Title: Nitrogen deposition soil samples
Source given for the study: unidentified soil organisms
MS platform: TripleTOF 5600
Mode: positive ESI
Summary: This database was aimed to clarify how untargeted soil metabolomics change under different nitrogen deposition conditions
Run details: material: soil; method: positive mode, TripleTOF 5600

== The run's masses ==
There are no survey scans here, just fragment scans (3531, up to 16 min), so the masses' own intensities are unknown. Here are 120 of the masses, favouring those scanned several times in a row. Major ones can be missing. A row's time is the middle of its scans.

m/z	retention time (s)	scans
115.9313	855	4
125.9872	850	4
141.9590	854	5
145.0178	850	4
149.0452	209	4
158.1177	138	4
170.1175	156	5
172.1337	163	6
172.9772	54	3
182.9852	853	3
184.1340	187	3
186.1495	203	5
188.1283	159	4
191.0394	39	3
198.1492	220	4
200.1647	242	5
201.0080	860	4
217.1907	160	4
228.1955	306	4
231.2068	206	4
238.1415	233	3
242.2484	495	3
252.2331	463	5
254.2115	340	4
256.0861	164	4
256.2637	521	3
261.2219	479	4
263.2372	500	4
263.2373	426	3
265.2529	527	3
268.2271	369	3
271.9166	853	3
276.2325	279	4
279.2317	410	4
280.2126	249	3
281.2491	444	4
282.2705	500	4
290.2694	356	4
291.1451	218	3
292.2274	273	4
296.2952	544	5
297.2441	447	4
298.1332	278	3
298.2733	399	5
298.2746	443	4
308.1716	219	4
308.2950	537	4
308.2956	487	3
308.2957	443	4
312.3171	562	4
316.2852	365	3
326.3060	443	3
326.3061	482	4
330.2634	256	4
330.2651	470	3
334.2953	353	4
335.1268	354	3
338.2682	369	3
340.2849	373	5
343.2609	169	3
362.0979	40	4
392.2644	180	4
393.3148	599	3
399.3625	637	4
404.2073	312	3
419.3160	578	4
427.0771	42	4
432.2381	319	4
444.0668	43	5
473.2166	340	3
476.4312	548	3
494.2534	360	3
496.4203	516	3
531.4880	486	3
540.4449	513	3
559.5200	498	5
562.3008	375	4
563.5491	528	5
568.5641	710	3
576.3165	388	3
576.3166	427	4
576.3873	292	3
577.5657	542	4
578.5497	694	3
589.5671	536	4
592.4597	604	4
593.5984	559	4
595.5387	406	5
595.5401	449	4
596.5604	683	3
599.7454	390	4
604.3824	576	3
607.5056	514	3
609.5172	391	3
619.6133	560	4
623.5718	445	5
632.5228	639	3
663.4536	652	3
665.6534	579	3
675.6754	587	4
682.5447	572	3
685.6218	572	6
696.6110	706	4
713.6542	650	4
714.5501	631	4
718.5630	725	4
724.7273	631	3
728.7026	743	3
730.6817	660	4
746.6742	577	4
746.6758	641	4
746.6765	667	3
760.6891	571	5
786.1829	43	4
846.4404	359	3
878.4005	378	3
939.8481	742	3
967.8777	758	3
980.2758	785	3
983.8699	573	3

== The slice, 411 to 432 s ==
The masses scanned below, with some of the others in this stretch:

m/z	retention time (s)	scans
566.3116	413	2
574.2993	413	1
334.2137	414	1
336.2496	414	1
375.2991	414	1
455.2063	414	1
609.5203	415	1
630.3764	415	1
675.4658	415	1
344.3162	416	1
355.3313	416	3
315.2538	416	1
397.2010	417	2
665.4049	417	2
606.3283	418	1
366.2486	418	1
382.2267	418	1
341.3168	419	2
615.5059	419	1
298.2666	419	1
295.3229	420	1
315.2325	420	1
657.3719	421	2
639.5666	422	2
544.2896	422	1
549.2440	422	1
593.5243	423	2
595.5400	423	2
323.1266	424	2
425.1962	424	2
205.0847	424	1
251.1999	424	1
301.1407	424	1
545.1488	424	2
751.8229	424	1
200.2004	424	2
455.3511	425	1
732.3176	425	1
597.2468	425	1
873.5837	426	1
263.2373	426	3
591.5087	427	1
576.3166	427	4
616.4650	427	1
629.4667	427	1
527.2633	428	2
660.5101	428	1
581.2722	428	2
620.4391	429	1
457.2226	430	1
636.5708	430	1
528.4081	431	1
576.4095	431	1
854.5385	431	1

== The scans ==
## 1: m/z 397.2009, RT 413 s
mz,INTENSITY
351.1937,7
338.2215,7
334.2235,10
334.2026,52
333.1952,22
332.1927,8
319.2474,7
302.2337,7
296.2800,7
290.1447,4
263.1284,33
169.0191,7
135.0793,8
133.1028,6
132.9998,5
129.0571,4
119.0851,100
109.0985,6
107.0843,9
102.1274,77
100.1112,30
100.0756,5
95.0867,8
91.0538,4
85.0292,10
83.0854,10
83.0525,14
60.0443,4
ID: The ion is C24H29O5+. This scan alone may not settle the call. Some main peaks are unassigned, so the spectrum may be mixed.

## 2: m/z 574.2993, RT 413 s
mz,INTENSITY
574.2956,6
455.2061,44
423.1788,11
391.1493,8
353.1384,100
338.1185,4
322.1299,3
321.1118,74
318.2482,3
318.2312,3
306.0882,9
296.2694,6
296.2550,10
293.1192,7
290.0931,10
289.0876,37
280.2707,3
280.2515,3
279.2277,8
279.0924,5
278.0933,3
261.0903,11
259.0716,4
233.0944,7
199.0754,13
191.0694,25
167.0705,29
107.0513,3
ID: Likely formula C31H40O9 ([M+NH4]+, ion C31H44NO9+). Likely class: 2-arylbenzofuran flavonoids.
Chance of each structure for C31H40O9 [M+NH4]+:
COc1cc(C2Oc3c(OC)cc(C=CCOC(=O)CC(C)C)cc3C2COC(=O)CC(C)C)cc(OC)c1O (in silico) 0.16
COc1cc(C2Oc3cc(C=CCOC(=O)CC(C)C)cc(C)c3OC2COC(=O)CC(C)C)cc(OC)c1O 0.03
not listed 0.81
Fragment ions:
167.0705: C9H11O3+
191.0694: C11H11O3+
199.0754: C13H11O2+
261.0903: C18H13O2+
289.0876: C19H13O3+
293.1192: C19H17O3+
353.1384: C21H21O5+
455.2061: C26H31O7+
574.2956: precursor

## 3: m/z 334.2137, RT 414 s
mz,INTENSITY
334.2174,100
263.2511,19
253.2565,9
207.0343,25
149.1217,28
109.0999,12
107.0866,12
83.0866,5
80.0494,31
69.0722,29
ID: Ion formula probably C18H33KNO2+. This ion alone may not settle the call.

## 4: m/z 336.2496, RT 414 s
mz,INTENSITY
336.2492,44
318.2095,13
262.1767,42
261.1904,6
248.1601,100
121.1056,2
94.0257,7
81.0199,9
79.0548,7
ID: Small ions: 79.0548 C6H7+. Ranked ion formulas (unconfirmed): C15H34N3O5+ 0.27.

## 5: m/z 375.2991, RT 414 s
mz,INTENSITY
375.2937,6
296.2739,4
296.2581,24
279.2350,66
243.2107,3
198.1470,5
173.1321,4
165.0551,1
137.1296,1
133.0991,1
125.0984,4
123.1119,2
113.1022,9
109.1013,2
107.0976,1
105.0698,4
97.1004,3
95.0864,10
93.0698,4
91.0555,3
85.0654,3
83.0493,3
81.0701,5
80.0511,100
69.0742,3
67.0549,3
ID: Likely formula C23H38N2O2 ([M+H]+, ion C23H39N2O2+). Some main peaks are unassigned, so the spectrum may be mixed.

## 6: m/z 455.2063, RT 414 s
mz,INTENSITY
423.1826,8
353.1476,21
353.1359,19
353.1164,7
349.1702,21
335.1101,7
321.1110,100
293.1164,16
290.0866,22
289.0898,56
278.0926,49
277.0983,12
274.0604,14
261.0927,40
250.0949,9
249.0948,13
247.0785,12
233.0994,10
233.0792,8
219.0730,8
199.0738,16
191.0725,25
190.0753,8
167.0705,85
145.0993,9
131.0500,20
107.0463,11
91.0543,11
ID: Ion formula probably C26H31O7+.
Fragment ions:
91.0543: C7H7+
131.0500: C9H7O+
167.0705: C9H11O3+
261.0927: C18H13O2+
278.0926: C18H14O3+•
293.1164: C19H17O3+
321.1110: C20H17O4+
353.1164: C24H17O3+
423.1826: C25H27O6+ (loss of CH4O)

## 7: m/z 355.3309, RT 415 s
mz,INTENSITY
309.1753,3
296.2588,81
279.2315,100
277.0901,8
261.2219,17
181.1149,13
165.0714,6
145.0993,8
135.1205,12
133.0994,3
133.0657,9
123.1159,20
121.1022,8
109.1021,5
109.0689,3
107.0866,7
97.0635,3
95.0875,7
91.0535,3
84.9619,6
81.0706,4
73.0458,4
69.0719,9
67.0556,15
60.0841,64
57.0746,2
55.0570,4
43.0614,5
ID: Ion formula probably C21H43N2O2+. This scan alone may not settle the call. Some main peaks are unassigned, so the spectrum may be mixed.

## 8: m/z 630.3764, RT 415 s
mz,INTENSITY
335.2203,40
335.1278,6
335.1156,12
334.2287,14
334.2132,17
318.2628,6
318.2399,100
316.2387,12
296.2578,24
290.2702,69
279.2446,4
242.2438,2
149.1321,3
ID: Ranked ion formulas (unconfirmed): C32H57NO9P+ 0.18.

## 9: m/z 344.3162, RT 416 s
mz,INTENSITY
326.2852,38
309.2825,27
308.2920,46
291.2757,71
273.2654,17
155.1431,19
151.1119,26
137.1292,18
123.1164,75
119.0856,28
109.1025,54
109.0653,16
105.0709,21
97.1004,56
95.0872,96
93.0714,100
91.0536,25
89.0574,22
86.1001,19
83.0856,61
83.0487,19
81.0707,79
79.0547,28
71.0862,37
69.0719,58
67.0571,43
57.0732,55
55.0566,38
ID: The ion is C20H42NO3+.

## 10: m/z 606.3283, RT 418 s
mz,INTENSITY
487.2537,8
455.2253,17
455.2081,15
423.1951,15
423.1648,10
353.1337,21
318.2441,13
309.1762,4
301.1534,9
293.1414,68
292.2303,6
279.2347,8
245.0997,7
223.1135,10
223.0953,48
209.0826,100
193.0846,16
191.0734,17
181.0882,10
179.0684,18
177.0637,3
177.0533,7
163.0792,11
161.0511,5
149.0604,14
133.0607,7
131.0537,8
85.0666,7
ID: The ion is C32H48NO10+.
Fragment ions:
149.0604: C9H9O2+
191.0734: C14H9N+•
209.0826: C11H13O4+
223.0953: C12H15O4+
223.1135: C16H15O+
279.2347: C18H31O2+
318.2441: C20H32NO2+
423.1648: C21H27O9+
455.2253: C23H35O9+
487.2537: C24H39O10+

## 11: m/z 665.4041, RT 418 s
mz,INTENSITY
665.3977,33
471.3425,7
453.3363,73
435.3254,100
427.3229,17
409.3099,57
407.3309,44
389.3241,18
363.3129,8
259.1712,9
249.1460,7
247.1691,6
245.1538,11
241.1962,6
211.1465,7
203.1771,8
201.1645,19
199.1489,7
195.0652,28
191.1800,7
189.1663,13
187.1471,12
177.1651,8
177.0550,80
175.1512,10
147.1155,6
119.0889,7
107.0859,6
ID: Likely formula C40H56O8 ([M+H]+, ion C40H57O8+).
Chance of each structure for C40H56O8 [M+H]+:
3-O-trans-Feruloyleuscaphic acid, COc1cc(C=CC(=O)OC2C(O)CC3(C)C(CCC4(C)C3CC=C3C5C(C(=O)O)(CCC(C)C5(C)O)CCC34C)C2(C)C)ccc1O 0.08
COc1cc(C=CC(=O)OCC2(C)C(O)CCC3(C)C2CCC2(C)C3CC=C3C4C(C(=O)O)(CCC(C)C4(C)O)CCC32C)ccc1O 0.04
not listed 0.88
Fragment ions:
107.0859: C8H11+
177.0550: C10H9O3+
177.1651: C13H21+
187.1471: C14H19+
191.1800: C14H23+
195.0652: C10H11O4+
199.1489: C15H19+
201.1645: C15H21+
241.1962: C18H25+
245.1538: C16H21O2+
247.1691: C16H23O2+
259.1712: C17H23O2+
363.3129: C20H43O5+
407.3309: C29H43O+
409.3099: C28H41O2+
427.3229: C28H43O3+
435.3254: C30H43O2+
453.3363: C30H45O3+

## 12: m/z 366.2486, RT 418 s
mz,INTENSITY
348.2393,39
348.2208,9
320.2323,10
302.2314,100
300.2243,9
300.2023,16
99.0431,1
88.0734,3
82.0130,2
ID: Losses from the precursor: H2O to 348.2393, CH2O2 + H2O to 302.2314. Ranked ion formulas (unconfirmed): C17H36NO7+ 0.89. The first would be C17H35NO7 as [M+H]+. Assuming C17H36NO7+: assigned ions: 348.2393 C17H34NO6+, 302.2314 C16H32NO4+.

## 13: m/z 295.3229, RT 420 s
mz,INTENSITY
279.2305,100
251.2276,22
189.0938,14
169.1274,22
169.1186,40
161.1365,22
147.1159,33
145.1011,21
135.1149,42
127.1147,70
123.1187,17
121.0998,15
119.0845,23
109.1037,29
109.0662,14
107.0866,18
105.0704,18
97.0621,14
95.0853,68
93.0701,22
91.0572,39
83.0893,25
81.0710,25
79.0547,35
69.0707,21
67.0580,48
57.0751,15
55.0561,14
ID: Small ions: 95.0853 C7H11+, 93.0701 C7H9+, 81.0710 C6H9+, 79.0547 C6H7+, 69.0707 C5H9+.

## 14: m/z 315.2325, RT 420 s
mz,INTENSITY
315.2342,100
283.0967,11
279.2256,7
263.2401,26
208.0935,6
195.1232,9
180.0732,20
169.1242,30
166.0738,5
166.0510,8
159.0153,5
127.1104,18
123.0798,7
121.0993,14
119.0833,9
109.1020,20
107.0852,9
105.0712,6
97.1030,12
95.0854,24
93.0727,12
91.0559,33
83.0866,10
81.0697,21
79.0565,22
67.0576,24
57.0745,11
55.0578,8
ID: Small ions: 109.1020 C8H13+, 105.0712 C8H9+, 95.0854 C7H11+, 83.0866 C6H11+, 81.0697 C6H9+.

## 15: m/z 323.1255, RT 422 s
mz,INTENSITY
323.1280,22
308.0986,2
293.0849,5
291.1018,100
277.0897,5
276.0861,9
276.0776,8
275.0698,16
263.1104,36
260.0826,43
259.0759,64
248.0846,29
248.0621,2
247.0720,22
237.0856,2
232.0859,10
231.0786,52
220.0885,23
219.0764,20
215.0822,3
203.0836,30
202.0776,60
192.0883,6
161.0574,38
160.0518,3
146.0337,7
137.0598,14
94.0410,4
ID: The ion is C20H19O4+. May be an in-source fragment.
Fragment ions:
137.0598: C8H9O2+
202.0776: C16H10+•
220.0885: C16H12O+•
248.0846: C17H12O2+•
259.0759: C18H11O2+
260.0826: C18H12O2+•
275.0698: C18H11O3+
291.1018: C19H15O3+ (loss of CH4O)
323.1280: precursor

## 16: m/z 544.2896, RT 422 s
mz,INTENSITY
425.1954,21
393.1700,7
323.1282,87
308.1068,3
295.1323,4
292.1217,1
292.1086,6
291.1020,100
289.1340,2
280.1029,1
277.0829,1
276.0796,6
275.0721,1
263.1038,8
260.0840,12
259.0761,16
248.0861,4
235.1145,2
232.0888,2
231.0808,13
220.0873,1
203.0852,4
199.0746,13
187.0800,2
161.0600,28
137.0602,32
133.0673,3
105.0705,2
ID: Likely formula C30H38O8 ([M+NH4]+, ion C30H42NO8+). Likely class: 2-arylbenzofuran flavonoids.
Chance of each structure for C30H38O8 [M+NH4]+:
COc1cc(C2Oc3c(OC)cc(C=CCOC(=O)CC(C)C)cc3C2COC(=O)CC(C)C)ccc1O 0.49
not listed 0.51
Fragment ions:
137.0602: C8H9O2+
161.0600: C10H9O2+
199.0746: C13H11O2+
231.0808: C17H11O+
259.0761: C18H11O2+
260.0840: C18H12O2+•
291.1020: C19H15O3+
295.1323: C19H19O3+
323.1282: C20H19O4+
425.1954: C25H29O6+

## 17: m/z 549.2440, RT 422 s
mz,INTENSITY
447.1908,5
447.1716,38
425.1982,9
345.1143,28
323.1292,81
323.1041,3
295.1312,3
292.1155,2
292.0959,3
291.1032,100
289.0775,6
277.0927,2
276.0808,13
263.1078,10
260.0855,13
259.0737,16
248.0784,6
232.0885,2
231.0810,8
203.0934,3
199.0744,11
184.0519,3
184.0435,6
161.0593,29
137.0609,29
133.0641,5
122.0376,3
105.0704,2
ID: Appears at about the same time as scan 16, and together they fit one molecule, C30H38O8, as [M+NH4]+ there and [M+Na]+ here. Likely COc1cc(C2Oc3c(OC)cc(C=CCOC(=O)CC(C)C)cc3C2COC(=O)CC(C)C)ccc1O (C30H38O8, [M+Na]+). Likely class: 2-arylbenzofuran flavonoids.
Chance of each structure for C30H38O8 [M+Na]+:
COc1cc(C2Oc3c(OC)cc(C=CCOC(=O)CC(C)C)cc3C2COC(=O)CC(C)C)ccc1O 0.74
not listed 0.26
Fragment ions:
133.0641: C9H9O+
137.0609: C8H9O2+
161.0593: C10H9O2+
231.0810: C17H11O+
259.0737: C16H12NaO2+
263.1078: C18H15O2+
291.1032: C19H15O3+
323.1292: C20H19O4+
425.1982: C25H29O6+

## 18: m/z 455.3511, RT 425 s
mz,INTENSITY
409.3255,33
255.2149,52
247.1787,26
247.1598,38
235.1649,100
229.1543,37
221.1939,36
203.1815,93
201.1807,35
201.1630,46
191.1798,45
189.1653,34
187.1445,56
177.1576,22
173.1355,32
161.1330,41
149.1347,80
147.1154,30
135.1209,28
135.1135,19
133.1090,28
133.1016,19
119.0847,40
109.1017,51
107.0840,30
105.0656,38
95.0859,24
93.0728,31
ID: Small ions: 161.1330 C12H17+, 133.1016 C10H13+, 109.1017 C8H13+, 105.0656 C3H9N2O2+, 95.0859 C7H11+.

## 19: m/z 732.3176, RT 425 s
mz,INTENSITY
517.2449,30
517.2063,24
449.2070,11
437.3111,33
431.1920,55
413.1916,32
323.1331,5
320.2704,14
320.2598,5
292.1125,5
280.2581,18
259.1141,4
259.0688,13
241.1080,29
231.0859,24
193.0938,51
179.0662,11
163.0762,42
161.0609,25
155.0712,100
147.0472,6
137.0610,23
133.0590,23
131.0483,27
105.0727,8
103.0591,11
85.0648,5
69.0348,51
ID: Small ions: 69.0348 C4H5O+. Ranked ion formulas (unconfirmed): C44H46NO9+ 0.25.

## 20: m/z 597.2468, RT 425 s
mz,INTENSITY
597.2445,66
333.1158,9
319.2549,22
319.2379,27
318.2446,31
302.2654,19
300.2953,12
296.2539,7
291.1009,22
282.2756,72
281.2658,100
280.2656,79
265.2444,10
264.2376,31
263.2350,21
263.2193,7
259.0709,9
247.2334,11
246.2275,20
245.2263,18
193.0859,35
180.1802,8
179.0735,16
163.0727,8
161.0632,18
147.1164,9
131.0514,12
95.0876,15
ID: The ion is C31H42KO9+. This ion alone may not settle the call. Some main peaks are unassigned, so the spectrum may be mixed.

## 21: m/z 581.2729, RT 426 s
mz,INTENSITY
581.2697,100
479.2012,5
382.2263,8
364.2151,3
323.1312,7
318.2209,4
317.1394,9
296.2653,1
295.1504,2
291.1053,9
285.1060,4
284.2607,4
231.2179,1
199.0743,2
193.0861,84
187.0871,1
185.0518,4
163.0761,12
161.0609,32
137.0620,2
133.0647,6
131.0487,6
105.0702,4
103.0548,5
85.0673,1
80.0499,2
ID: Tentatively COc1cc(C(OC)C(COC(=O)CC(C)C)Oc2ccc(C=CCOC(=O)CC(C)C)cc2OC)ccc1O (C31H42O9, [M+Na]+). Likely class: Phenols.
Chance of each structure for C31H42O9 [M+Na]+:
COc1cc(C(OC)C(COC(=O)CC(C)C)Oc2ccc(C=CCOC(=O)CC(C)C)cc2OC)ccc1O 0.52
not listed 0.48
Fragment ions:
103.0548: C8H7+
105.0702: C8H9+
131.0487: C9H7O+
133.0647: C9H9O+
161.0609: C10H9O2+
163.0761: C10H11O2+
193.0861: C11H13O3+
291.1053: C10H20NaO8+
317.1394: C18H21O5+
581.2697: precursor

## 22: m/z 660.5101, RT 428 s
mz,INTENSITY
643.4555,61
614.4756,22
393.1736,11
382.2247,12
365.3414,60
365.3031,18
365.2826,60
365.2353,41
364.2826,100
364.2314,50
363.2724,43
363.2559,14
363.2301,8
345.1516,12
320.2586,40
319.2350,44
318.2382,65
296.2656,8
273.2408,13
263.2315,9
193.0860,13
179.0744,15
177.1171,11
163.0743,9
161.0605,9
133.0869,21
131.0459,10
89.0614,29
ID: Small ions: 133.0869 C6H13O3+. Possible markers: 133.0869 (polyethylene glycol unit).

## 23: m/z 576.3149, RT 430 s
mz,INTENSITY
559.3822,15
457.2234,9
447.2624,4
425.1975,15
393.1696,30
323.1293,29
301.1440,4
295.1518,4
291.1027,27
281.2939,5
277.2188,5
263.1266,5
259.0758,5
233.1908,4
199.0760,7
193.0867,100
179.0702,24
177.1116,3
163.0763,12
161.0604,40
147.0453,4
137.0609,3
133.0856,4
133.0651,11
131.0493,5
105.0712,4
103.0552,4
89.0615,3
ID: Elutes with scan 21, and the two masses fit one molecule, C31H42O9, as [M+Na]+ there and [M+NH4]+ here. The ion is then C31H46NO9+.
Chance of each structure for C31H42O9 [M+NH4]+:
COc1cc(C(OC)C(COC(=O)CC(C)C)Oc2ccc(C=CCOC(=O)CC(C)C)cc2OC)ccc1O 0.13
not listed 0.87
Fragment ions:
105.0712: C8H9+
131.0493: C9H7O+
133.0651: C9H9O+
161.0604: C10H9O2+
163.0763: C10H11O2+
179.0702: C10H11O3+
193.0867: C11H13O3+
199.0760: C13H11O2+
259.0758: C18H11O2+
263.1266: C15H19O4+
277.2188: C18H29O2+
291.1027: C19H15O3+
301.1440: C18H21O4+
457.2234: C26H33O7+

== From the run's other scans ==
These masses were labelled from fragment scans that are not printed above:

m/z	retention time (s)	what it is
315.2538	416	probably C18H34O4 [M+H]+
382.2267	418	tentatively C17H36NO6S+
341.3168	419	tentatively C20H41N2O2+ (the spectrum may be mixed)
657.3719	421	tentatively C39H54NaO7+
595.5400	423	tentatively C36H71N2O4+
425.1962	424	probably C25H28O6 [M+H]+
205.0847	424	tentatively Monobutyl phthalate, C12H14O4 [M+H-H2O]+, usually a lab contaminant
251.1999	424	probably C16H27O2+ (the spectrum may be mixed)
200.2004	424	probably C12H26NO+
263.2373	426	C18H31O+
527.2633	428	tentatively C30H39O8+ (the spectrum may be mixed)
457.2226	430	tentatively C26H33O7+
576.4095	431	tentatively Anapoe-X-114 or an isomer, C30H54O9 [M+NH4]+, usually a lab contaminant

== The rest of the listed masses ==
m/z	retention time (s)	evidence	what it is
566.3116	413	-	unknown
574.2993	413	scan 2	probably C31H40O9 [M+NH4]+
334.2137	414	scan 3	tentatively C18H33KNO2+
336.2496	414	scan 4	unknown
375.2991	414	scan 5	probably C23H38N2O2 [M+H]+ (the spectrum may be mixed)
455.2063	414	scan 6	tentatively C26H31O7+
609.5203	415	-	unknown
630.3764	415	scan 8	unknown
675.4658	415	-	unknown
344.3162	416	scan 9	probably C20H42NO3+
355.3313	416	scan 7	tentatively C21H43N2O2+ (the spectrum may be mixed)
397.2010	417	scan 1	probably C24H29O5+ (the spectrum may be mixed)
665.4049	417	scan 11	probably C40H56O8 [M+H]+
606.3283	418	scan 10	C32H48NO10+
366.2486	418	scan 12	unknown
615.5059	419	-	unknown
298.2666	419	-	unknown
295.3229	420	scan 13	unknown
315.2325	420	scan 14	unknown
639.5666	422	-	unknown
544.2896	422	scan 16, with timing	probably [M+NH4]+ of the molecule that gives 549.2440 (C30H38O8)
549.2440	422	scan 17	likely COc1cc(C2Oc3c(OC)cc(C=CCOC(=O)CC(C)C)cc3C2COC(=O)CC(C)C)ccc1O, C30H38O8 [M+Na]+
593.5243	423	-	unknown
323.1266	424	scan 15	C20H19O4+
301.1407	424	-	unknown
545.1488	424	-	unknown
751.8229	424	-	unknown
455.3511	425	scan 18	unknown
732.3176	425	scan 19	unknown
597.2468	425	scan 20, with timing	probably [M+K]+ of the molecule that gives 581.2722 (C31H42O9)
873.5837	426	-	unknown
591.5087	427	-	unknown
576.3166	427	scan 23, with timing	probably [M+NH4]+ of the molecule that gives 581.2722 (C31H42O9)
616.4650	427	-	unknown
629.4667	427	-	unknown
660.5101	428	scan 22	unknown
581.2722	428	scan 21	tentatively COc1cc(C(OC)C(COC(=O)CC(C)C)Oc2ccc(C=CCOC(=O)CC(C)C)cc2OC)ccc1O, C31H42O9 [M+Na]+
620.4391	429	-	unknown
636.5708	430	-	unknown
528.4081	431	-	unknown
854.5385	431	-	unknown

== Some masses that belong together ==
- At 422 s, 2 masses probably come from one molecule, likely COc1cc(C2Oc3c(OC)cc(C=CCOC(=O)CC(C)C)cc3C2COC(=O)CC(C)C)ccc1O (C30H38O8): 549.2440 [M+Na]+ and 544.2896 [M+NH4]+.
- At 428 s, 3 masses probably come from one molecule, tentatively COc1cc(C(OC)C(COC(=O)CC(C)C)Oc2ccc(C=CCOC(=O)CC(C)C)cc2OC)ccc1O (C31H42O9): 581.2722 [M+Na]+, 576.3166 [M+NH4]+ and 597.2468 [M+K]+.